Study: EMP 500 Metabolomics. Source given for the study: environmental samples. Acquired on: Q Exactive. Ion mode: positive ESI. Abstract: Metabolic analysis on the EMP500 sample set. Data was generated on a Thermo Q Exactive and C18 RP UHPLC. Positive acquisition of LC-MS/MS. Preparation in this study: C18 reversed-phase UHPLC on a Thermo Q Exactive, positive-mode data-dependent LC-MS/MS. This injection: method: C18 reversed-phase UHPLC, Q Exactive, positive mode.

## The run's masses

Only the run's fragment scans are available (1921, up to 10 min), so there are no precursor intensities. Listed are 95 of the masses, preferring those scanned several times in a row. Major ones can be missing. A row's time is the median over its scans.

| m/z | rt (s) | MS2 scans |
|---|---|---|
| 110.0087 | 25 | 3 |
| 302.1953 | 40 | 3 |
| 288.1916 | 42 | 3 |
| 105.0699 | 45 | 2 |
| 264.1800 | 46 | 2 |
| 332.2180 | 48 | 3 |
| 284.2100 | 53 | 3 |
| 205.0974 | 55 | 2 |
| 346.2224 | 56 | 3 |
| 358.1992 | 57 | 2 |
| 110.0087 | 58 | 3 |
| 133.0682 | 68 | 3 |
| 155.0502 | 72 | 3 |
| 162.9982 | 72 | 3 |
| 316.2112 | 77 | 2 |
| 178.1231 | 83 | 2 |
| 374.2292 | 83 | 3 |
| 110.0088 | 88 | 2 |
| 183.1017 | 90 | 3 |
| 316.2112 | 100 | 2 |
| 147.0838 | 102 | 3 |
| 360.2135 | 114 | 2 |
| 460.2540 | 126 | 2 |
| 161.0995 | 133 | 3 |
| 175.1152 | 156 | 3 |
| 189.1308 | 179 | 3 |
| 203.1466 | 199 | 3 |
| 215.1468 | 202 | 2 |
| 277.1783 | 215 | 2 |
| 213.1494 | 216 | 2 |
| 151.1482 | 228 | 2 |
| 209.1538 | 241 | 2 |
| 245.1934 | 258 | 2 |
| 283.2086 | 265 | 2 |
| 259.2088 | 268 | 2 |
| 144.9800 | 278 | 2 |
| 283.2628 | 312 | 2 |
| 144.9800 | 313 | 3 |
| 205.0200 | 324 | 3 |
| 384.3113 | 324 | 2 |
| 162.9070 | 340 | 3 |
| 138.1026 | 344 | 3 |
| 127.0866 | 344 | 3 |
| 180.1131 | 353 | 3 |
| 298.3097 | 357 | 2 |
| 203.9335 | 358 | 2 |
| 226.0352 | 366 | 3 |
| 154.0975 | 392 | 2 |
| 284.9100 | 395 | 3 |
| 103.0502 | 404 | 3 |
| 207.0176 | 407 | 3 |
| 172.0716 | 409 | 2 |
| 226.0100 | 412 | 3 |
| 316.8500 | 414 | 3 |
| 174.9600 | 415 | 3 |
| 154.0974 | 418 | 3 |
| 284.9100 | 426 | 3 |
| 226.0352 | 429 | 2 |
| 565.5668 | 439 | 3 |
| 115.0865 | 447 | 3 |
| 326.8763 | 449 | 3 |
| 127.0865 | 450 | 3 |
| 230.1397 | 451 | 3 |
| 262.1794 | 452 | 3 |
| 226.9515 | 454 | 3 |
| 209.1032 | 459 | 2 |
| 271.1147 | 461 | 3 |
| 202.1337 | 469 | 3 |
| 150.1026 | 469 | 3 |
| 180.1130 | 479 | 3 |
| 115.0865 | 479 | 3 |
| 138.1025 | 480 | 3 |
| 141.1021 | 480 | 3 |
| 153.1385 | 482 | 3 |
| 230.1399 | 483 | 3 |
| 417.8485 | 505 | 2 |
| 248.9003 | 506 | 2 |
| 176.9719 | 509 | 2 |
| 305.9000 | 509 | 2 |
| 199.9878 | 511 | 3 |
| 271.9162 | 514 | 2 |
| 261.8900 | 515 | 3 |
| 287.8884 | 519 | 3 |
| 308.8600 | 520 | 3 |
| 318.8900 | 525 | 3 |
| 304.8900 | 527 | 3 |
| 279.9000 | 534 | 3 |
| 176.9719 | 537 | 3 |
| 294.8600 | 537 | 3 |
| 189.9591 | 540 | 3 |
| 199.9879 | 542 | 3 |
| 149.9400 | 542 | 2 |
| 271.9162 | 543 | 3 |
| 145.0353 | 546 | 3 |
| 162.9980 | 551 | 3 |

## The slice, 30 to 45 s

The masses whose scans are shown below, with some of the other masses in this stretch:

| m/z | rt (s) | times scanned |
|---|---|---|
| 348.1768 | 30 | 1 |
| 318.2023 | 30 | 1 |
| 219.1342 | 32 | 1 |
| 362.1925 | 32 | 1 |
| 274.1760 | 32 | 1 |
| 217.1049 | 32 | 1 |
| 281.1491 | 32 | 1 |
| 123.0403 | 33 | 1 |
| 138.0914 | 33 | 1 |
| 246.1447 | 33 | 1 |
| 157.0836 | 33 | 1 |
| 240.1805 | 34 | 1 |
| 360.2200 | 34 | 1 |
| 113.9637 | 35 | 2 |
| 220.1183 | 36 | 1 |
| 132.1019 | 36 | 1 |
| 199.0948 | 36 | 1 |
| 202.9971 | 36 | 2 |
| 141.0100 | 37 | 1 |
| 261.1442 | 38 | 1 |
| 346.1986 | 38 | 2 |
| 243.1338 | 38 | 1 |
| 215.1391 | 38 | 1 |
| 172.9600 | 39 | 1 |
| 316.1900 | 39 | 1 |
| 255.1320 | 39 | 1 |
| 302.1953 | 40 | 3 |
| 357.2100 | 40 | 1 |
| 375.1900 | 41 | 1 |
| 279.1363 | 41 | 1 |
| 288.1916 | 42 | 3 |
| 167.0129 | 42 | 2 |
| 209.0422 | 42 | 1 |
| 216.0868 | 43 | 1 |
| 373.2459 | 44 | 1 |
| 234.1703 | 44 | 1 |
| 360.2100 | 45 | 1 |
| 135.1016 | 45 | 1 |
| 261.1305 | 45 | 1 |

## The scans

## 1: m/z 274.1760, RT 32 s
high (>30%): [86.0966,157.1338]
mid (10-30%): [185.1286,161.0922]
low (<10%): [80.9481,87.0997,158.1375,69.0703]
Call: Likely formula C12H23N3O4 ([M+H]+, ion C12H24N3O4+). Estimated probability 0.99. Likely class: Polypeptides.
Chance of each structure for C12H23N3O4 [M+H]+:
  Ile-Ala-Ala, CCC(C)C(N)C(=O)NC(C)C(=O)NC(C)C(=O)O, p=0.13
  Leu-Ala-Ala, CC(C)CC(N)C(=O)NC(C)C(=O)NC(C)C(=O)O, p=0.07
  Ala-Ile-Ala, CCC(C)C(NC(=O)C(C)N)C(=O)NC(C)C(=O)O, p=0.05
  Ala-Leu-Ala, CC(C)CC(NC(=O)C(C)N)C(=O)NC(C)C(=O)O, p=0.03
  not listed, p=0.72
Assigned peaks:
  86.0966: C5H12N+
  157.1338: C8H17N2O+
  161.0922: C6H13N2O3+
  185.1286: C9H17N2O2+ loss of C3H7NO2

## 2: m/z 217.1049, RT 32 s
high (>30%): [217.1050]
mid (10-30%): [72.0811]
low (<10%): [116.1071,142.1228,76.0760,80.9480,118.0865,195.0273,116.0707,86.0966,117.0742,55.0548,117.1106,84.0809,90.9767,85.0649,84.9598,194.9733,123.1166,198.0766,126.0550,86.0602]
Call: Ion formula probably C9H14N4NaO+. This scan alone may not settle the call.

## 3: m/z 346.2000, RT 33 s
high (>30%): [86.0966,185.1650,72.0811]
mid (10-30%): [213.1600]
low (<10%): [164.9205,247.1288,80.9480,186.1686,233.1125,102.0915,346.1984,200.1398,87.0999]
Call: [M+H]+ of C15H27N3O6; a weak lead is Leu-Asp-Val, CC(C)CC(N)C(=O)NC(CC(=O)O)C(=O)NC(C(=O)O)C(C)C or something close to it. Estimated probability 0.51. Likely class: Polypeptides.
Assigned peaks:
  72.0811: C4H10N+
  86.0966: C5H12N+
  102.0915: C5H12NO+
  185.1650: C10H21N2O+
  213.1600: C11H21N2O2+
  233.1125: C9H17N2O5+
  247.1288: C10H19N2O5+ loss of C5H9NO
  346.1984: precursor

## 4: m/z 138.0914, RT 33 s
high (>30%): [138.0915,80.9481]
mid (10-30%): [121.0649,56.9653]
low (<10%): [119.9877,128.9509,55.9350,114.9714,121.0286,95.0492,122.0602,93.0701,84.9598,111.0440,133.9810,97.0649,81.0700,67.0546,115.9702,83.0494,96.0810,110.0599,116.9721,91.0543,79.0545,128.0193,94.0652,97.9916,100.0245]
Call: Composition C8H12NO+; not identified further.

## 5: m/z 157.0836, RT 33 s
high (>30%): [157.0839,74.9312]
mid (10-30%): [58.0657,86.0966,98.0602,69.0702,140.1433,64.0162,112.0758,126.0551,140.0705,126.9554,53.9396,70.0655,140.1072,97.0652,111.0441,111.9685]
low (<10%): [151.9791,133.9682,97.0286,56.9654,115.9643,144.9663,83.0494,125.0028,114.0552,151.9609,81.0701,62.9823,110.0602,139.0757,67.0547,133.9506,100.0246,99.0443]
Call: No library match. No formula scored well. By mass alone: 114.0552 C5H8NO2+, 98.0602 C5H8NO+, 97.0286 C5H5O2+, 83.0494 C5H7O+.

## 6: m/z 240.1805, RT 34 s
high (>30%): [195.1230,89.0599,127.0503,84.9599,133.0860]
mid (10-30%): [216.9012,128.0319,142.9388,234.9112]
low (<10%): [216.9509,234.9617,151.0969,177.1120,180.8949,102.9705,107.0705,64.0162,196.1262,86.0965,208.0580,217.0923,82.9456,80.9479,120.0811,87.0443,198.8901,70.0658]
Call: Likely 3,6,9,12-Tetraoxatetradecan-1-ol, CCOCCOCCOCCOCCO (C10H22O5, [M+NH4]+). Estimated probability 0.72. Likely class: Organooxygen compounds. This scan alone may not settle the call.
Chance of each structure for C10H22O5 [M+NH4]+:
  3,6,9,12-Tetraoxatetradecan-1-ol, CCOCCOCCOCCOCCO, p=0.72
  not listed, p=0.28
Assigned peaks:
  89.0599: C4H9O2+
  151.0969: C6H15O4+ (*OCCOCCOCCO)
  177.1120: C8H17O4+
  195.1230: C8H19O5+ loss of C2H7N

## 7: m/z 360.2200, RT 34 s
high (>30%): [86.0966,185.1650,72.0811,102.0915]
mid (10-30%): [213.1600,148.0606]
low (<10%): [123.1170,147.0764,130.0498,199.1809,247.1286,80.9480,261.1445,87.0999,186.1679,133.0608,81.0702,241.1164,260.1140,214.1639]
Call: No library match. No formula scored well. By mass alone: 147.0764 C5H11N2O3+, 130.0498 C5H8NO3+, 123.1170 C9H15+, 86.0966 C5H12N+, 72.0811 C4H10N+. Possible markers: 86.0966 (leucine or isoleucine immonium).

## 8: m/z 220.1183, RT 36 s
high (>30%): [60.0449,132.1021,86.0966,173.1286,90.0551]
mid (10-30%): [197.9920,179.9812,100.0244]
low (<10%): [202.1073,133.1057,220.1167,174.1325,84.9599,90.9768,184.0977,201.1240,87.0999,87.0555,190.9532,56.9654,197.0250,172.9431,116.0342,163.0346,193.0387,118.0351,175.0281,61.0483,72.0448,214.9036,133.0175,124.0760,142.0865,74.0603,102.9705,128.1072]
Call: Likely formula C9H17NO5 ([M+H]+, ion C9H18NO5+). This scan alone may not settle the call. Estimated probability 0.93.
Chance of each structure for C9H17NO5 [M+H]+:
  pantothenic acid, CC(C)(CO)C(O)C(=O)NCCC(=O)O, p=0.15
  CC(C)(CO)C(O)C(=O)OCCC(N)=O, p=0.04
  not listed, p=0.81
Assigned peaks:
  60.0449: C2H6NO+
  86.0966: C5H12N+
  90.0551: C3H8NO2+
  116.0342: C4H6NO3+
  132.1021: C6H14NO2+ loss of C3H4O3
  184.0977: C9H14NO3+ loss of 2 H2O
  202.1073: C9H16NO4+ loss of H2O
  220.1167: precursor

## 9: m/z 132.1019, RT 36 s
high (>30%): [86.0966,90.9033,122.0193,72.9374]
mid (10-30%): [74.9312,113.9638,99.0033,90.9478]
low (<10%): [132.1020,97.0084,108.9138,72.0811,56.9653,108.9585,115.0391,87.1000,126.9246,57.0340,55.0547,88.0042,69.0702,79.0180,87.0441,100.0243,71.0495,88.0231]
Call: Likely formula C6H13NO2 ([M+H]+, ion C6H14NO2+). Much of the strong signal is not assigned to this ion.

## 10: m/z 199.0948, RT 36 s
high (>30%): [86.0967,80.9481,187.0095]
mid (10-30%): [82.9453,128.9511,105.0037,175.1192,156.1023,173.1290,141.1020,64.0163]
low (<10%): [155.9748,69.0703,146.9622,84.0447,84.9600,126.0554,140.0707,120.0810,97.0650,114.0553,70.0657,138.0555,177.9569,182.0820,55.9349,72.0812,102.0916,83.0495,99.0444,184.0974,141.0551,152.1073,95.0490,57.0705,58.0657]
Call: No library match. No formula scored well. By mass alone: 141.0551 C7H9O3+, 138.0555 C7H8NO2+, 126.0554 C6H8NO2+, 120.0810 C8H10N+, 99.0444 C5H7O2+, 97.0650 C6H9O+, 83.0495 C5H7O+, 70.0657 C4H8N+, 69.0703 C5H9+, 57.0705 C4H9+.

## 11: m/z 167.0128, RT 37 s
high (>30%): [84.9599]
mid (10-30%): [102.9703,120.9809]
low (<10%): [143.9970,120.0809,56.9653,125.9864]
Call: Likely inorganic or metal-containing ion. Estimated probability 0.80.

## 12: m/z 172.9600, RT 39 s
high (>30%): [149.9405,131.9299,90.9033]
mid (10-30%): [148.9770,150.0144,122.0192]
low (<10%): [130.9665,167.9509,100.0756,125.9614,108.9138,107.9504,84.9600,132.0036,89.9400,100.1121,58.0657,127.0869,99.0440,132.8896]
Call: Likely inorganic or metal-containing ion. Estimated probability 0.80.

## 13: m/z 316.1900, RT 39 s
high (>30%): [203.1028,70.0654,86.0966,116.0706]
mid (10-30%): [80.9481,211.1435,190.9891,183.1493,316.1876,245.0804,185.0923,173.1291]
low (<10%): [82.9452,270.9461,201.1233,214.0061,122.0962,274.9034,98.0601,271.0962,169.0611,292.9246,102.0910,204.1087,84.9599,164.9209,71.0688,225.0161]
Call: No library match. No formula scored well. By mass alone: 116.0706 C5H10NO2+, 86.0966 C5H12N+, 70.0654 C4H8N+. Possible markers: 86.0966 (leucine or isoleucine immonium), 70.0654 (proline immonium).

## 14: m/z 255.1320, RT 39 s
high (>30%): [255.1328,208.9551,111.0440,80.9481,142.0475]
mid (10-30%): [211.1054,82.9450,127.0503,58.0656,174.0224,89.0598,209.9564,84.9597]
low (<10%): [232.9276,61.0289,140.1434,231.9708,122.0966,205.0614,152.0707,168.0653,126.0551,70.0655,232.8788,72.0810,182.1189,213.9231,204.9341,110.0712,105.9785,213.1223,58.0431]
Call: Likely formula C10H20N2O4 ([M+Na]+, ion C10H20N2NaO4+). This scan alone may not settle the call. Estimated probability 0.89.
Assigned peaks:
  58.0656: C3H8N+
  61.0289: C2H5O2+
  70.0655: C4H8N+
  72.0810: C4H10N+
  89.0598: C4H9O2+
  111.0440: C6H7O2+
  122.0966: C8H12N+
  126.0551: C6H8NO2+
  127.0503: C5H7N2O2+
  140.1434: C9H18N+
  142.0475: C4H9NNaO3+
  152.0707: C8H10NO2+
  168.0653: C8H10NO3+
  211.1054: C8H16N2NaO3+ loss of C2H4O
  213.1223: C8H18N2NaO3+ loss of C2H2O
  255.1328: precursor

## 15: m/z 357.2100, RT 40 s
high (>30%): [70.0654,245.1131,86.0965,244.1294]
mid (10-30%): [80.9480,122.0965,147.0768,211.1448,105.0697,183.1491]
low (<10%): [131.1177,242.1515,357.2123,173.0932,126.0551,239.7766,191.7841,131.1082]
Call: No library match. No formula scored well. By mass alone: 147.0768 C5H11N2O3+, 122.0965 C8H12N+, 105.0697 C8H9+, 86.0965 C5H12N+, 70.0654 C4H8N+. Possible markers: 86.0965 (leucine or isoleucine immonium), 70.0654 (proline immonium).

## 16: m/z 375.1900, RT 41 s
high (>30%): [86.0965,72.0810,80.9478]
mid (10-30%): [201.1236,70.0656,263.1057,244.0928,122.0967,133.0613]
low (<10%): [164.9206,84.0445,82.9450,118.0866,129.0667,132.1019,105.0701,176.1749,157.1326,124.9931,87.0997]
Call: Likely formula C15H26N4O7 ([M+H]+, ion C15H27N4O7+). This scan alone may not settle the call. Estimated probability 0.85.
Assigned peaks:
  70.0656: C4H8N+
  72.0810: C4H10N+
  84.0445: C4H6NO+
  86.0965: C5H12N+
  105.0701: C8H9+
  118.0866: C5H12NO2+
  122.0967: C8H12N+
  129.0667: C5H9N2O2+
  132.1019: C6H14NO2+
  133.0613: C4H9N2O3+
  201.1236: C9H17N2O3+
  244.0928: C9H14N3O5+

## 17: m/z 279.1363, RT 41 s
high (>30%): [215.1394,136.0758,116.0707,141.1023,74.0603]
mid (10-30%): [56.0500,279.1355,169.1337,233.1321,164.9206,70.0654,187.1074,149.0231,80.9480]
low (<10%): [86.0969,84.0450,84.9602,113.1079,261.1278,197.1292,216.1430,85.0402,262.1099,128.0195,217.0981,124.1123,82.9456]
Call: Likely formula C14H18N2O4 ([M+H]+, ion C14H19N2O4+). Estimated probability 0.71.
Assigned peaks:
  56.0500: C3H6N+
  70.0654: C4H8N+
  74.0603: C3H8NO+
  84.0450: C4H6NO+
  86.0969: C5H12N+
  113.1079: C6H13N2+
  116.0707: C5H10NO2+
  136.0758: C8H10NO+
  141.1023: C7H13N2O+
  149.0231: C8H5O3+
  187.1074: C8H15N2O3+ loss of C6H4O
  197.1292: C10H17N2O2+ loss of C4H2O2
  279.1355: precursor

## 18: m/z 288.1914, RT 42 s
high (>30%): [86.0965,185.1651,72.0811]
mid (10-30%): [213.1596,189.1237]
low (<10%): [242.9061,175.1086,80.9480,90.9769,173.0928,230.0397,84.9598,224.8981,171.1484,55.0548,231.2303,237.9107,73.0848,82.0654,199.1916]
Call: Likely formula C13H25N3O4 ([M+H]+, ion C13H26N3O4+). Estimated probability 0.98.
Chance of each structure for C13H25N3O4 [M+H]+:
  Ile-Val-Gly, CCC(C)C(N)C(=O)NC(C(=O)NCC(=O)O)C(C)C, p=0.43
  Val-Ile-Gly, CCC(C)C(NC(=O)C(N)C(C)C)C(=O)NCC(=O)O, p=0.04
  not listed, p=0.53
Assigned peaks:
  72.0811: C4H10N+
  86.0965: C5H12N+
  175.1086: C7H15N2O3+
  185.1651: C10H21N2O+
  189.1237: C8H17N2O3+ loss of C5H9NO
  213.1596: C11H21N2O2+ loss of C2H5NO2

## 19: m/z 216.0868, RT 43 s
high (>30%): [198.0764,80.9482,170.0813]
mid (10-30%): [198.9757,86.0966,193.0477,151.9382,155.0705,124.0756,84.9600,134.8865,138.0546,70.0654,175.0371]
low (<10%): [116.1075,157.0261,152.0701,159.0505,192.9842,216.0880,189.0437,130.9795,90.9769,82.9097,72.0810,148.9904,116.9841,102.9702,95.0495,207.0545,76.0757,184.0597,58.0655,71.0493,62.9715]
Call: Composition C9H14NO5+; not identified further. Estimated probability 0.96.
Assigned peaks:
  58.0655: C3H8N+
  70.0654: C4H8N+
  71.0493: C4H7O+
  72.0810: C4H10N+
  76.0757: C3H10NO+
  86.0966: C5H12N+
  95.0495: C6H7O+
  116.1075: C6H14NO+ loss of C3O4
  124.0756: C7H10NO+ loss of C2H4O4
  138.0546: C7H8NO2+ loss of C2H6O3
  152.0701: C8H10NO2+ loss of CH2O2 + H2O
  155.0705: C8H11O3+ loss of CH3NO2
  170.0813: C8H12NO3+ loss of CH2O2
  184.0597: C8H10NO4+ loss of CH4O
  198.0764: C9H12NO4+ loss of H2O
  216.0880: precursor

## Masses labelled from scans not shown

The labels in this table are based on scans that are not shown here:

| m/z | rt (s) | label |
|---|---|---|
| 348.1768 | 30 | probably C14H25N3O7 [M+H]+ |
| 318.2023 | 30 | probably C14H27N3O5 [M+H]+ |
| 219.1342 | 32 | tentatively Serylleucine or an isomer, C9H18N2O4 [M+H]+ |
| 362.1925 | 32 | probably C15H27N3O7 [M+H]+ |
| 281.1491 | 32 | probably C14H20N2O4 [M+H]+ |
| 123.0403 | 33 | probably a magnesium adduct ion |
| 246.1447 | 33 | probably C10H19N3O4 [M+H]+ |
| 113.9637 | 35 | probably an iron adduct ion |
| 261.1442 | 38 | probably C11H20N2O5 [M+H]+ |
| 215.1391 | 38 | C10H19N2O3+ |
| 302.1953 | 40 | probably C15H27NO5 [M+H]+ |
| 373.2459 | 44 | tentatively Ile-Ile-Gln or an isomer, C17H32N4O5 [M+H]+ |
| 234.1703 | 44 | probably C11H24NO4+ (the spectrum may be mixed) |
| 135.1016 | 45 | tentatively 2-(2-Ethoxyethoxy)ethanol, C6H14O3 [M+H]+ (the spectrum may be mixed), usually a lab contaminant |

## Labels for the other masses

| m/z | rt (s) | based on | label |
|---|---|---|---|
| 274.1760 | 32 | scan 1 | probably C12H23N3O4 [M+H]+ |
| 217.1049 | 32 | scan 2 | tentatively C9H14N4NaO+ |
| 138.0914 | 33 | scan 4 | probably C8H12NO+ |
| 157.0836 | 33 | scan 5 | unknown |
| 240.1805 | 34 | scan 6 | likely 3,6,9,12-Tetraoxatetradecan-1-ol, C10H22O5 [M+NH4]+, usually a lab contaminant |
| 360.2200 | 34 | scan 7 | unknown |
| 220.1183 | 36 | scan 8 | probably C9H17NO5 [M+H]+ |
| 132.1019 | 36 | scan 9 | probably C6H13NO2 [M+H]+ (the spectrum may be mixed) |
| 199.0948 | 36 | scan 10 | unknown |
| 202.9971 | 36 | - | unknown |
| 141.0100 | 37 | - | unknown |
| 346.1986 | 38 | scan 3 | tentatively Leu-Asp-Val or an isomer, C15H27N3O6 [M+H]+ |
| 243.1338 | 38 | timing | probably [M+H-H2O]+ of the molecule that gives 261.1442 (C11H20N2O5) |
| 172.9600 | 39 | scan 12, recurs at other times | probably an inorganic or metal-containing ion (perhaps background, or a peak's tail) |
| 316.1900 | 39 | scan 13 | unknown |
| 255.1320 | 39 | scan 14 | probably C10H20N2O4 [M+Na]+ |
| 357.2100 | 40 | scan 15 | unknown |
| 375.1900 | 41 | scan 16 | probably C15H26N4O7 [M+H]+ |
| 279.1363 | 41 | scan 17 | probably C14H18N2O4 [M+H]+ |
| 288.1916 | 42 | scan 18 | probably C13H25N3O4 [M+H]+ |
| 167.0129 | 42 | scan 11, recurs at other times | probably an inorganic or metal-containing ion (perhaps background, or a peak's tail) |
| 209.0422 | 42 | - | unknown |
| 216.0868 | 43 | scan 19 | C9H14NO5+ |
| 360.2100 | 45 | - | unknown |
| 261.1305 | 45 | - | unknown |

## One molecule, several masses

- At 38 s, 2 masses probably come from one molecule, C11H20N2O5: 261.1442 [M+H]+ and 243.1338 [M+H-H2O]+.